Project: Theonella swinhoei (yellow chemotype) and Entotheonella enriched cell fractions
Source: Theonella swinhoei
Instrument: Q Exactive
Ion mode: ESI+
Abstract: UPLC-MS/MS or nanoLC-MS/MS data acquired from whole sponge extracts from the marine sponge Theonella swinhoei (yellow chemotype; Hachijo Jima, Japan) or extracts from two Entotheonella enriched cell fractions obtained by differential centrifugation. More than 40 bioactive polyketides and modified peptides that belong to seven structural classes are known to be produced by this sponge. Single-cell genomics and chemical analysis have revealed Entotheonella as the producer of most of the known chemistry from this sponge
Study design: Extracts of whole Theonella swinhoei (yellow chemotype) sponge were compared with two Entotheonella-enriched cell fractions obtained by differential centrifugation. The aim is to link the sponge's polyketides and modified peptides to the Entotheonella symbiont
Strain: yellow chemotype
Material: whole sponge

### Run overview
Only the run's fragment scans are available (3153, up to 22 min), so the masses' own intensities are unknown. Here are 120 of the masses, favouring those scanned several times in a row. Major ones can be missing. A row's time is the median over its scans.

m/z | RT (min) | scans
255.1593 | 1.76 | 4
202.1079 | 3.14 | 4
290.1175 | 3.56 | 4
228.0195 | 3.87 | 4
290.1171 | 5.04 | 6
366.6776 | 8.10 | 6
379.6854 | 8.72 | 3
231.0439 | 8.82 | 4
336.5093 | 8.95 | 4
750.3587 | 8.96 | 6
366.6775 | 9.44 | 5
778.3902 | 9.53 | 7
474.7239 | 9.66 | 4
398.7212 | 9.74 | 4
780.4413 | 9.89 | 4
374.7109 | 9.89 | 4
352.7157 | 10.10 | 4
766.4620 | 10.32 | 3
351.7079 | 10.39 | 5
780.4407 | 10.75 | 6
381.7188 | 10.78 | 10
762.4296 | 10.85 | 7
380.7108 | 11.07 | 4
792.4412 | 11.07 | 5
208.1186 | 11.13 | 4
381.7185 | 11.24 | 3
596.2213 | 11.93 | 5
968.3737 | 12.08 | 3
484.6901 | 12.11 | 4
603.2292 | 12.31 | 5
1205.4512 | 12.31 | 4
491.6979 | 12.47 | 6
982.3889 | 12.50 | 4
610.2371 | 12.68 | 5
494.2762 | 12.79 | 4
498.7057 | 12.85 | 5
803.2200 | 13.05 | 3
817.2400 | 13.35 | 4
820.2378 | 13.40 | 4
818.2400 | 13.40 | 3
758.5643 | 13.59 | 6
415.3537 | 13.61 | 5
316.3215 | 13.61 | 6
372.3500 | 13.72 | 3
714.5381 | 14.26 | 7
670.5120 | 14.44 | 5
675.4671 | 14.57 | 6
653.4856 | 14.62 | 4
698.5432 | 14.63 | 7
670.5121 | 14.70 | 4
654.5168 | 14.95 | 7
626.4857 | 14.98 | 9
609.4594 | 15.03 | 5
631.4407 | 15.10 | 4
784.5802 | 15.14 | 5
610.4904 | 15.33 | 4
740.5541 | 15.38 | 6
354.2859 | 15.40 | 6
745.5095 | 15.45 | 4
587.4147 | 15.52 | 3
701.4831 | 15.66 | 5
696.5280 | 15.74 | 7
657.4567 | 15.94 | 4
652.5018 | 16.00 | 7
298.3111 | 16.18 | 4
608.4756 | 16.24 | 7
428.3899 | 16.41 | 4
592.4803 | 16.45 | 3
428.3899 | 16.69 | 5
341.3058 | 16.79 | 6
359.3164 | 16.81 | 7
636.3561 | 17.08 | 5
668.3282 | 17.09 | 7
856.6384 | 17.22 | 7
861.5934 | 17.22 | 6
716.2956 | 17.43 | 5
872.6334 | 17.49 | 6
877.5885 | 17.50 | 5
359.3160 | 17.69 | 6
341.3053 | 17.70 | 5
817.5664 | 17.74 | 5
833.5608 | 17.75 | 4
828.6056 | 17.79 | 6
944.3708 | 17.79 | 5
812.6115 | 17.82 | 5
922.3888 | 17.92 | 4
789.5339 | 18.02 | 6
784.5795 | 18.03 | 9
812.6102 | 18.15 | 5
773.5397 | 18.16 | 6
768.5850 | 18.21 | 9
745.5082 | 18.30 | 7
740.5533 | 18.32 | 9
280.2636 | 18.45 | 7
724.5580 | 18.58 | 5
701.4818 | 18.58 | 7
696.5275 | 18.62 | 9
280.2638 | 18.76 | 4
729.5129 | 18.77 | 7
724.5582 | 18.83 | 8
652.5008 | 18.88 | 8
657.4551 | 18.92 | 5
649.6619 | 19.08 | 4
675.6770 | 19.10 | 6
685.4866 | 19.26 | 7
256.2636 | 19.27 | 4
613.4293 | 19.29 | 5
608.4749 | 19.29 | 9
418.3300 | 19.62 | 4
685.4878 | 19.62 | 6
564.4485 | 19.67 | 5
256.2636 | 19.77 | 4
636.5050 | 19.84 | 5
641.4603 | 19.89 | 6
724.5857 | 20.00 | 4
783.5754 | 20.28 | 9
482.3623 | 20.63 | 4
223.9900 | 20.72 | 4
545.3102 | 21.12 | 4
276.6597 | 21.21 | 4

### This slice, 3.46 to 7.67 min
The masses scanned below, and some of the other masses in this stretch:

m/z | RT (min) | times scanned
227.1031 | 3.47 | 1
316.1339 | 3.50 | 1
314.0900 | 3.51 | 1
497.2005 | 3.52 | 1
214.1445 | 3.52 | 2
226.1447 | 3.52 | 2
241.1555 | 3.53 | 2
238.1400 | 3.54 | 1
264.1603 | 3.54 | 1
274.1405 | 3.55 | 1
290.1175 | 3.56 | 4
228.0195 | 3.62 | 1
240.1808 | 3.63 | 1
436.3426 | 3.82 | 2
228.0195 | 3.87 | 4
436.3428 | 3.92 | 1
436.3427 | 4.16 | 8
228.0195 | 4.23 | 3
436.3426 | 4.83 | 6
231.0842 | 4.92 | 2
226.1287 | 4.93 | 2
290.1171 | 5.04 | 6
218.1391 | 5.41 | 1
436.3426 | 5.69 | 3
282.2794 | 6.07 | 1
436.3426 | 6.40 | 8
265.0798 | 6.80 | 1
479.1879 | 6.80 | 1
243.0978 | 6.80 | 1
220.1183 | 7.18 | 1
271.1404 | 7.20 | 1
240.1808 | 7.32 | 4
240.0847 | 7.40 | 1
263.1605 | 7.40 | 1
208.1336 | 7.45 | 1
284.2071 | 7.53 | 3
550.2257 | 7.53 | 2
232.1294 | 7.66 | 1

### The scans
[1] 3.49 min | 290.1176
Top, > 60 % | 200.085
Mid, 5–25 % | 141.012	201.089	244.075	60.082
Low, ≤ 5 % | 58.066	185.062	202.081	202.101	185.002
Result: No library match. Ranked ion formulas (unconfirmed): C11H20N3O4S+, score 0.67. The first would be C11H19N3O4S as [M+H]+. Assuming C11H20N3O4S+: fragment formulas: 244.075 C9H14N3O3S+, 200.085 C8H14N3OS+, 141.012 C5H5N2OS+, 60.082 C3H10N+, 58.066 C3H8N+. Mass differences fit C2H6O to 244.075.

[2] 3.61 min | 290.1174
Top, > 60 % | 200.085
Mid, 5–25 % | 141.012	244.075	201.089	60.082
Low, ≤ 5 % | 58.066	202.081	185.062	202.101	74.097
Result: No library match. Ranked ion formulas (unconfirmed): C11H20N3O4S+, score 0.45. Mass differences fit C2H6O to 244.075. Fragments with one fitting formula: 60.082 C3H10N+.

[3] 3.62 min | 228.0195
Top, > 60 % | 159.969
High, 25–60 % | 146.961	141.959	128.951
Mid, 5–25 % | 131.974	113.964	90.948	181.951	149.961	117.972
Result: Likely inorganic or metal-containing ion.

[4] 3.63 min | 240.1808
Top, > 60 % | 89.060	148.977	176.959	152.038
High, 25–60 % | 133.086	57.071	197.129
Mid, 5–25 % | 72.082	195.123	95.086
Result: Ion formula probably C10H26NO5+. Some main peaks are unassigned, so the spectrum may be mixed.

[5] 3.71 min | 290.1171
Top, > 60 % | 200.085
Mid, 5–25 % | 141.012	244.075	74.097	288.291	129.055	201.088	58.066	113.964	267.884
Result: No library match. Ranked ion formulas (unconfirmed): C11H20N3O4S+, score 0.27. Mass differences fit C2H6O to 244.075. Fragments with one fitting formula: 129.055 C6H9O3+, 74.097 C4H12N+.

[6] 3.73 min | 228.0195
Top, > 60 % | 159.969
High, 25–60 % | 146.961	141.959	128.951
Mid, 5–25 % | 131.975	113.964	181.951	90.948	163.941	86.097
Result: Likely inorganic or metal-containing ion.

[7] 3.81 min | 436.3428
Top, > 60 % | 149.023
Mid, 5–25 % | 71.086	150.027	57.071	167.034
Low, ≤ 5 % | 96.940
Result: Ion C26H46NO4+, likely [M+NH4]+ of C26H42O4; structure open. Likely class: Benzene and substituted derivatives.
Peak assignments: 57.071 C4H9+; 71.086 C5H11+; 149.023 C8H5O3+; 167.034 C8H7O4+
Candidates for C26H42O4 [M+NH4]+, with the chance of each: Dinonyl phthalate, CCCCCCCCCOC(=O)c1ccccc1C(=O)OCCCCCCCCC, p=0.11; Octyl decyl phthalate, CCCCCCCCCCOC(=O)c1ccccc1C(=O)OCCCCCCCC, p=0.05; 1-O-heptyl 2-O-undecyl benzene-1,2-dicarboxylate, CCCCCCCCCCCOC(=O)c1ccccc1C(=O)OCCCCCCC, p=0.04; bis(2-ethylheptyl) benzene-1,2-dicarboxylate, CCCCCC(CC)COC(=O)c1ccccc1C(=O)OCC(CC)CCCCC, p=0.03; other, p=0.77

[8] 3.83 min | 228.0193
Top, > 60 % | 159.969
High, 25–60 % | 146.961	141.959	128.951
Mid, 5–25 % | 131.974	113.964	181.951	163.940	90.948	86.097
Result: Likely inorganic or metal-containing ion.

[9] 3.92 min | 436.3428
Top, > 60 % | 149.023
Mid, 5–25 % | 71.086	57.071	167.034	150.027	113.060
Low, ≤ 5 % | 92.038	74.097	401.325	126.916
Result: Ion C26H46NO4+, likely [M+NH4]+ of C26H42O4; structure open. Likely class: Benzene and substituted derivatives.
Peak assignments: 57.071 C4H9+; 71.086 C5H11+; 113.060 C6H9O2+; 149.023 C8H5O3+; 167.034 C8H7O4+
Candidates for C26H42O4 [M+NH4]+, with the chance of each: Dinonyl phthalate, CCCCCCCCCOC(=O)c1ccccc1C(=O)OCCCCCCCCC, p=0.11; Octyl decyl phthalate, CCCCCCCCCCOC(=O)c1ccccc1C(=O)OCCCCCCCC, p=0.05; 1-O-heptyl 2-O-undecyl benzene-1,2-dicarboxylate, CCCCCCCCCCCOC(=O)c1ccccc1C(=O)OCCCCCCC, p=0.04; bis(2-ethylheptyl) benzene-1,2-dicarboxylate, CCCCCC(CC)COC(=O)c1ccccc1C(=O)OCC(CC)CCCCC, p=0.03; other, p=0.77

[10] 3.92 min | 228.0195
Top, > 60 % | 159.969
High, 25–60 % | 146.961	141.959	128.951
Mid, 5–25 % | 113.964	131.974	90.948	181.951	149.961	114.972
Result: Likely inorganic or metal-containing ion.

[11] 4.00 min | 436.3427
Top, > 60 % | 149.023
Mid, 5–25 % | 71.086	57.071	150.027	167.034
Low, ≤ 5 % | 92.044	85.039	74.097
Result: Ion C26H46NO4+, likely [M+NH4]+ of C26H42O4; structure open. Likely class: Benzene and substituted derivatives.
Peak assignments: 57.071 C4H9+; 71.086 C5H11+; 149.023 C8H5O3+; 167.034 C8H7O4+
Candidates for C26H42O4 [M+NH4]+, with the chance of each: Dinonyl phthalate, CCCCCCCCCOC(=O)c1ccccc1C(=O)OCCCCCCCCC, p=0.11; Octyl decyl phthalate, CCCCCCCCCCOC(=O)c1ccccc1C(=O)OCCCCCCCC, p=0.05; 1-O-heptyl 2-O-undecyl benzene-1,2-dicarboxylate, CCCCCCCCCCCOC(=O)c1ccccc1C(=O)OCCCCCCC, p=0.04; bis(2-ethylheptyl) benzene-1,2-dicarboxylate, CCCCCC(CC)COC(=O)c1ccccc1C(=O)OCC(CC)CCCCC, p=0.03; other, p=0.77

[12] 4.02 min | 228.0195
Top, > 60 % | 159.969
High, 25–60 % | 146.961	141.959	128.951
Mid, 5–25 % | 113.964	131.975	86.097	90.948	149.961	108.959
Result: Likely inorganic or metal-containing ion.

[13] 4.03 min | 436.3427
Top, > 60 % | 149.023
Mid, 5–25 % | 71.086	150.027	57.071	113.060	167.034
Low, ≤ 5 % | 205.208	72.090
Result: Ion C26H46NO4+, likely [M+NH4]+ of C26H42O4; structure open. Likely class: Benzene and substituted derivatives.
Peak assignments: 57.071 C4H9+; 71.086 C5H11+; 113.060 C6H9O2+; 149.023 C8H5O3+; 167.034 C8H7O4+
Candidates for C26H42O4 [M+NH4]+, with the chance of each: Dinonyl phthalate, CCCCCCCCCOC(=O)c1ccccc1C(=O)OCCCCCCCCC, p=0.11; Octyl decyl phthalate, CCCCCCCCCCOC(=O)c1ccccc1C(=O)OCCCCCCCC, p=0.05; 1-O-heptyl 2-O-undecyl benzene-1,2-dicarboxylate, CCCCCCCCCCCOC(=O)c1ccccc1C(=O)OCCCCCCC, p=0.04; bis(2-ethylheptyl) benzene-1,2-dicarboxylate, CCCCCC(CC)COC(=O)c1ccccc1C(=O)OCC(CC)CCCCC, p=0.03; other, p=0.77

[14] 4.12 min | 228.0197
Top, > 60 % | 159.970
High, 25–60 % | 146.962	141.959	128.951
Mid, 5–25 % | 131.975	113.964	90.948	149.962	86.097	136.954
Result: Likely inorganic or metal-containing ion.

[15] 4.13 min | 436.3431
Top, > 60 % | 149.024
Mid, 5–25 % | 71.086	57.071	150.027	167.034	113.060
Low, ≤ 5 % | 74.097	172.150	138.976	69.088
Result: Ion C26H46NO4+, likely [M+NH4]+ of C26H42O4; structure open. Likely class: Benzene and substituted derivatives.
Peak assignments: 57.071 C4H9+; 71.086 C5H11+; 113.060 C6H9O2+; 149.024 C8H5O3+; 167.034 C8H7O4+
Candidates for C26H42O4 [M+NH4]+, with the chance of each: Dinonyl phthalate, CCCCCCCCCOC(=O)c1ccccc1C(=O)OCCCCCCCCC, p=0.11; Octyl decyl phthalate, CCCCCCCCCCOC(=O)c1ccccc1C(=O)OCCCCCCCC, p=0.05; 1-O-heptyl 2-O-undecyl benzene-1,2-dicarboxylate, CCCCCCCCCCCOC(=O)c1ccccc1C(=O)OCCCCCCC, p=0.04; bis(2-ethylheptyl) benzene-1,2-dicarboxylate, CCCCCC(CC)COC(=O)c1ccccc1C(=O)OCC(CC)CCCCC, p=0.03; other, p=0.77

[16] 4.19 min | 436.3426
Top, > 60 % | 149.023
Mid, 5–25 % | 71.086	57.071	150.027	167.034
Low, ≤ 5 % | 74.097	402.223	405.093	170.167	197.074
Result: Ion C26H46NO4+, likely [M+NH4]+ of C26H42O4; structure open. Likely class: Benzene and substituted derivatives.
Peak assignments: 57.071 C4H9+; 71.086 C5H11+; 149.023 C8H5O3+; 167.034 C8H7O4+
Candidates for C26H42O4 [M+NH4]+, with the chance of each: Dinonyl phthalate, CCCCCCCCCOC(=O)c1ccccc1C(=O)OCCCCCCCCC, p=0.11; Octyl decyl phthalate, CCCCCCCCCCOC(=O)c1ccccc1C(=O)OCCCCCCCC, p=0.05; 1-O-heptyl 2-O-undecyl benzene-1,2-dicarboxylate, CCCCCCCCCCCOC(=O)c1ccccc1C(=O)OCCCCCCC, p=0.04; bis(2-ethylheptyl) benzene-1,2-dicarboxylate, CCCCCC(CC)COC(=O)c1ccccc1C(=O)OCC(CC)CCCCC, p=0.03; other, p=0.77

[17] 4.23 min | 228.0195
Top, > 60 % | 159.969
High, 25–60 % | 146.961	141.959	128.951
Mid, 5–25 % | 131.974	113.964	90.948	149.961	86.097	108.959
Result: Likely inorganic or metal-containing ion.

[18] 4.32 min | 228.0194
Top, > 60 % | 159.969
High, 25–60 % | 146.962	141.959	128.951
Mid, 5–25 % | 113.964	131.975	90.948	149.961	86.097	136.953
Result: Likely inorganic or metal-containing ion.

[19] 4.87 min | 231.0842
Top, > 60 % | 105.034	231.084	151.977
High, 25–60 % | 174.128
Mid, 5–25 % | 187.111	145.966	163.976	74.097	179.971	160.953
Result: Composition C8H16NaO6+; not identified further. Another ion of the same compound would help confirm this. Some main peaks are unassigned, so the spectrum may be mixed.

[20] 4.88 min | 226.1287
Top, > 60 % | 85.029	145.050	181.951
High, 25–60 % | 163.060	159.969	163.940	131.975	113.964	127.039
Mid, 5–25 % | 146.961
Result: [M+NH4]+ of C8H16O6; a weak lead is Eleutheroside C, CCOC1OC(CO)C(O)C(O)C1O or something close to it. Some main peaks are unassigned, so the spectrum may be mixed.

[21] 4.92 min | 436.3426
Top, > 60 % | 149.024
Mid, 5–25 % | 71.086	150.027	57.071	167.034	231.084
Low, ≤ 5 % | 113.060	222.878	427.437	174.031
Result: Ion C26H46NO4+, likely [M+NH4]+ of C26H42O4; structure open. Likely class: Benzene and substituted derivatives.
Peak assignments: 57.071 C4H9+; 71.086 C5H11+; 149.024 C8H5O3+; 167.034 C8H7O4+
Candidates for C26H42O4 [M+NH4]+, with the chance of each: Dinonyl phthalate, CCCCCCCCCOC(=O)c1ccccc1C(=O)OCCCCCCCCC, p=0.11; Octyl decyl phthalate, CCCCCCCCCCOC(=O)c1ccccc1C(=O)OCCCCCCCC, p=0.05; 1-O-heptyl 2-O-undecyl benzene-1,2-dicarboxylate, CCCCCCCCCCCOC(=O)c1ccccc1C(=O)OCCCCCCC, p=0.04; bis(2-ethylheptyl) benzene-1,2-dicarboxylate, CCCCCC(CC)COC(=O)c1ccccc1C(=O)OCC(CC)CCCCC, p=0.03; other, p=0.77

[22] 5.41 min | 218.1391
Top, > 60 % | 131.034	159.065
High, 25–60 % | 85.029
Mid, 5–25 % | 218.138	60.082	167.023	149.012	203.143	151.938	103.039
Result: Composition C10H20NO4+; not identified further.
Peak assignments: 60.082 C3H10N+; 85.029 C4H5O2+; 103.039 C4H7O3+; 131.034 C5H7O4+ loss of C5H13N; 159.065 C7H11O4+ loss of C3H9N; 218.138 C10H20NO4+ (precursor)

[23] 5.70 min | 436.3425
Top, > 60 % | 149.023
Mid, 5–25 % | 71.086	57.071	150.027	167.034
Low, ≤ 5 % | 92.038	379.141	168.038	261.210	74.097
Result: Ion C26H46NO4+, likely [M+NH4]+ of C26H42O4; structure open. Likely class: Benzene and substituted derivatives.
Peak assignments: 57.071 C4H9+; 71.086 C5H11+; 149.023 C8H5O3+; 167.034 C8H7O4+
Candidates for C26H42O4 [M+NH4]+, with the chance of each: Dinonyl phthalate, CCCCCCCCCOC(=O)c1ccccc1C(=O)OCCCCCCCCC, p=0.11; Octyl decyl phthalate, CCCCCCCCCCOC(=O)c1ccccc1C(=O)OCCCCCCCC, p=0.05; 1-O-heptyl 2-O-undecyl benzene-1,2-dicarboxylate, CCCCCCCCCCCOC(=O)c1ccccc1C(=O)OCCCCCCC, p=0.04; bis(2-ethylheptyl) benzene-1,2-dicarboxylate, CCCCCC(CC)COC(=O)c1ccccc1C(=O)OCC(CC)CCCCC, p=0.03; other, p=0.77

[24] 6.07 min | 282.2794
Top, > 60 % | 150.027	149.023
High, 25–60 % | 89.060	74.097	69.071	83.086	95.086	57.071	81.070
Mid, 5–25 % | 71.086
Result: Ion formula probably C18H36NO+.
Peak assignments: 57.071 C4H9+; 69.071 C5H9+; 71.086 C5H11+; 74.097 C4H12N+; 81.070 C6H9+; 83.086 C6H11+; 95.086 C7H11+

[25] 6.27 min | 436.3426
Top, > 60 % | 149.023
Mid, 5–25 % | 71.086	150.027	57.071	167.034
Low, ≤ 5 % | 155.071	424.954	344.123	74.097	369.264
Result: Ion C26H46NO4+, likely [M+NH4]+ of C26H42O4; structure open. Likely class: Benzene and substituted derivatives.
Peak assignments: 57.071 C4H9+; 71.086 C5H11+; 149.023 C8H5O3+; 167.034 C8H7O4+

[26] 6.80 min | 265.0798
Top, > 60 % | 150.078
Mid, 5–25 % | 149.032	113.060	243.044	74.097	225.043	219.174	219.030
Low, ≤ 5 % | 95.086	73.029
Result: Ion formula probably C10H14N2NaO5+.
Peak assignments: 74.097 C4H12N+; 113.060 C6H9O2+; 149.032 C5H6N2NaO2+; 150.078 C5H12NO4+

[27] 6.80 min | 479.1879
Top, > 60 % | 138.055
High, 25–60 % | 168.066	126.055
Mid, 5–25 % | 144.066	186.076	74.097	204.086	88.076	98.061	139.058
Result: Likely (NAG)(NAM)-None, CC(=O)NC1C(OC2C(CO)OC(O)C(NC(C)=O)C2OC(C)C(=O)O)OC(CO)C(O)C1O or a close isomer (C19H32N2O13, [M+H-H2O]+). Likely class: Organooxygen compounds.
Peak assignments: 74.097 C4H12N+; 88.076 C4H10NO+; 98.061 C5H8NO+; 126.055 C6H8NO2+; 138.055 C7H8NO2+; 144.066 C6H10NO3+; 168.066 C8H10NO3+; 186.076 C8H12NO4+
Candidates, with the chance of each: (NAG)(NAM)-None, CC(=O)NC1C(OC2C(CO)OC(O)C(NC(C)=O)C2OC(C)C(=O)O)OC(CO)C(O)C1O as [M+H-H2O]+, p=0.47; (NAG)(anNAM)-None, CC(=O)NC1C(OC2C3COC(O3)C(NC(C)=O)C2OC(C)C(=O)O)OC(CO)C(O)C1O as [M+H]+, p=0.07; beta-MurNAc-(1->4)-GlcpNAc, CC(=O)NC1C(O)OC(CO)C(OC2OC(CO)C(O)C(OC(C)C(=O)O)C2NC(C)=O)C1O as [M+H-H2O]+, p=0.07; CC(=O)NC1C(OC(=O)C(C)OC2C(O)C(CO)OC(O)C2NC(C)=O)OC(CO)C(O)C1O as [M+H-H2O]+, p=0.03; other, p=0.36

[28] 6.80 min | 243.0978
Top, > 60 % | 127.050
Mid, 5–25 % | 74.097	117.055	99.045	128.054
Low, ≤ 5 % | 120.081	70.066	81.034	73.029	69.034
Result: Neutral formula C10H14N2O5 ([M+H]+); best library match Thymidine, SMILES Cc1cn(C2CC(O)C(CO)O2)c(=O)[nH]c1=O. Class: Nucleosides, nucleotides, and analogues > Pyrimidine nucleosides.
Peak assignments: 69.034 C4H5O+; 73.029 C3H5O2+; 81.034 C5H5O+; 99.045 C5H7O2+; 117.055 C5H9O3+ from *C1CC(O)C(CO)O1; 127.050 C5H7N2O2+ from *n1cc(C)c(=O)[nH]c1=O

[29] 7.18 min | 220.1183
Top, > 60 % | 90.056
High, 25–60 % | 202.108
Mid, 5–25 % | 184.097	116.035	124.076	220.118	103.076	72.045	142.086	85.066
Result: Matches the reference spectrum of pantothenic acid. Formula C9H17NO5, ion [M+H]+, structure N(CCC(=O)O)C(=O)C(O)C(C)(C)CO. Belongs to Organooxygen compounds.
Peak assignments: 72.045 C3H6NO+; 85.066 C5H9O+; 90.056 C3H8NO2+; 103.076 C5H11O2+ from *C(O)C(C)(C)CO; 116.035 C4H6NO3+ from *C(=O)NCCC(=O)O; 124.076 C7H10NO+; 142.086 C7H12NO2+ loss of C2H6O3; 184.097 C9H14NO3+ loss of 2 H2O; 202.108 C9H16NO4+ loss of H2O; 220.118 C9H18NO5+ (precursor)

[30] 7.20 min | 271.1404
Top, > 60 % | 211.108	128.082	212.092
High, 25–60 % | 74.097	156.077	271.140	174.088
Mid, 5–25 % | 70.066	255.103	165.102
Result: Ion C11H19N4O4+, likely [M+H]+ of C11H18N4O4; structure open. Likely class: Carboxylic acids and derivatives.
Peak assignments: 70.066 C4H8N+; 74.097 C4H12N+; 128.082 C5H10N3O+; 156.077 C6H10N3O2+; 165.102 C9H13N2O+; 174.088 C6H12N3O3+ loss of C5H7NO; 211.108 C10H15N2O3+ loss of CH4N2O; 212.092 C10H14NO4+ loss of CH5N3; 271.140 C11H19N4O4+ (precursor)
Candidates for C11H18N4O4 [M+H]+, with the chance of each: N=C(N)NCCCC(=O)C(=O)N1CCCC1C(=O)O (in silico), p=0.19; other, p=0.81

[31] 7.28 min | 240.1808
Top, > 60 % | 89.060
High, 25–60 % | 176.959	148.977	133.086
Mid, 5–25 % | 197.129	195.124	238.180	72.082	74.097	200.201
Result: Ion C10H26NO5+, likely [M+NH4]+ of C10H22O5; structure open.

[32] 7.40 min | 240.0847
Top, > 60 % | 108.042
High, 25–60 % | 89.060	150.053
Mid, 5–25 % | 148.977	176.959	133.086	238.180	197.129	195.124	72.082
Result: Ion formula probably C9H15NNaO5+.
Peak assignments: 72.082 C4H10N+; 89.060 C4H9O2+; 108.042 C4H7NNaO+; 133.086 C6H13O3+; 150.053 C6H9NNaO2+ loss of C3H6O3

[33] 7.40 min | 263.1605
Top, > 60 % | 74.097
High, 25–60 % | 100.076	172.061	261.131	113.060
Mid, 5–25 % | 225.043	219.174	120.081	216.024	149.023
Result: Ion formula probably C11H23N2O5+.
Peak assignments: 74.097 C4H12N+; 100.076 C5H10NO+; 113.060 C6H9O2+; 120.081 C8H10N+

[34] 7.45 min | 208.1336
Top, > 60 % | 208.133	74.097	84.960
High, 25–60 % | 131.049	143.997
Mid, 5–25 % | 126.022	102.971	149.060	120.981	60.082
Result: Composition C12H18NO2+; not identified further.
Peak assignments: 60.082 C3H10N+; 74.097 C4H12N+; 131.049 C9H7O+; 149.060 C9H9O2+ loss of C3H9N; 208.133 C12H18NO2+ (precursor)

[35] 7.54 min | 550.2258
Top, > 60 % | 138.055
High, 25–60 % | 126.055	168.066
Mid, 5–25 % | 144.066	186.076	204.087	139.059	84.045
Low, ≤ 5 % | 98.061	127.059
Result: Composition C22H36N3O13+; not identified further. Likely class: Organooxygen compounds.
Peak assignments: 84.045 C4H6NO+; 126.055 C6H8NO2+; 138.055 C7H8NO2+; 144.066 C6H10NO3+; 168.066 C8H10NO3+; 186.076 C8H12NO4+; 204.087 C8H14NO5+

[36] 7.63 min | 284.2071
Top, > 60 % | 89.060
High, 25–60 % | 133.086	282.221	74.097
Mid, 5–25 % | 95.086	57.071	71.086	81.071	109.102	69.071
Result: Ion formula probably C12H30NO6+.
Peak assignments: 57.071 C4H9+; 69.071 C5H9+; 71.086 C5H11+; 81.071 C6H9+; 89.060 C4H9O2+; 95.086 C7H11+; 109.102 C8H13+; 133.086 C6H13O3+

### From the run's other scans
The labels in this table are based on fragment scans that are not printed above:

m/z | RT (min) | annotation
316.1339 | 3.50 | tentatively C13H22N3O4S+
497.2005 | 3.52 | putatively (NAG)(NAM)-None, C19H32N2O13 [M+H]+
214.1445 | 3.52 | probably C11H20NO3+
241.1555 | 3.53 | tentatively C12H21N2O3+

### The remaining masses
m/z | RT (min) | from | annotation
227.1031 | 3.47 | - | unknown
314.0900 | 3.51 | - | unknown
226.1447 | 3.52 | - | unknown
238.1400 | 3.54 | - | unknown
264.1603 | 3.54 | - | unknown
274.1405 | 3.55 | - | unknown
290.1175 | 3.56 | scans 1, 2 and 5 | unknown
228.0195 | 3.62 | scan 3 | probably an inorganic or metal-containing ion
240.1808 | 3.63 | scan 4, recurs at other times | tentatively C10H26NO5+ (the spectrum may be mixed) (perhaps background, or a peak's tail)
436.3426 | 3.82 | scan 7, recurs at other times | probably C26H42O4 [M+NH4]+ (perhaps background, or a peak's tail)
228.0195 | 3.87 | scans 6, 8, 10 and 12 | probably an inorganic or metal-containing ion
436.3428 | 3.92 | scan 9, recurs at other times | probably C26H42O4 [M+NH4]+ (perhaps background, or a peak's tail)
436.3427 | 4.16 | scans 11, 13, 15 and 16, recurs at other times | probably C26H42O4 [M+NH4]+ (perhaps background, or a peak's tail)
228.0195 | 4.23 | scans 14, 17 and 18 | probably an inorganic or metal-containing ion
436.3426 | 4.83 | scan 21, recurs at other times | probably C26H42O4 [M+NH4]+ (perhaps background, or a peak's tail)
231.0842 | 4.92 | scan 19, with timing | probably [M+Na]+ of the molecule that gives 226.1287 (tentatively Eleutheroside C or an isomer)
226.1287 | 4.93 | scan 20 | tentatively Eleutheroside C or an isomer, C8H16O6 [M+NH4]+ (the spectrum may be mixed)
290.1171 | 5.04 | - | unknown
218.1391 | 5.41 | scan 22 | C10H20NO4+
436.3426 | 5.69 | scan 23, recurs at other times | probably C26H42O4 [M+NH4]+ (perhaps background, or a peak's tail)
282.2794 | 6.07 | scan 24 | tentatively C18H36NO+
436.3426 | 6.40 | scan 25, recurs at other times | probably C26H42O4 [M+NH4]+ (perhaps background, or a peak's tail)
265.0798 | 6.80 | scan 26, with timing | probably [M+Na]+ of the molecule that gives 243.0978 (putatively Thymidine)
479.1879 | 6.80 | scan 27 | likely (NAG)(NAM)-None or an isomer, C19H32N2O13 [M+H-H2O]+
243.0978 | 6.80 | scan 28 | putatively Thymidine, C10H14N2O5 [M+H]+
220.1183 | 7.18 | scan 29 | putatively pantothenic acid, C9H17NO5 [M+H]+
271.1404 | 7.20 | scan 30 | probably C11H18N4O4 [M+H]+
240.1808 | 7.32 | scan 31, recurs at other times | probably C10H22O5 [M+NH4]+ (perhaps background, or a peak's tail)
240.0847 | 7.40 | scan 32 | tentatively C9H15NNaO5+
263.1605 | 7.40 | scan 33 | tentatively C11H23N2O5+
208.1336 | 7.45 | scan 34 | C12H18NO2+
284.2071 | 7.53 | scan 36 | tentatively C12H30NO6+
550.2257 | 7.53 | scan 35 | C22H36N3O13+
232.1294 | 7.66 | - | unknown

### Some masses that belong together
- At 4.93 min, 2 masses probably come from one molecule, tentatively Eleutheroside C or an isomer (C8H16O6): 226.1287 [M+NH4]+ and 231.0842 [M+Na]+.
- At 6.80 min, 2 masses probably come from one molecule, putatively Thymidine (C10H14N2O5): 243.0978 [M+H]+ and 265.0798 [M+Na]+.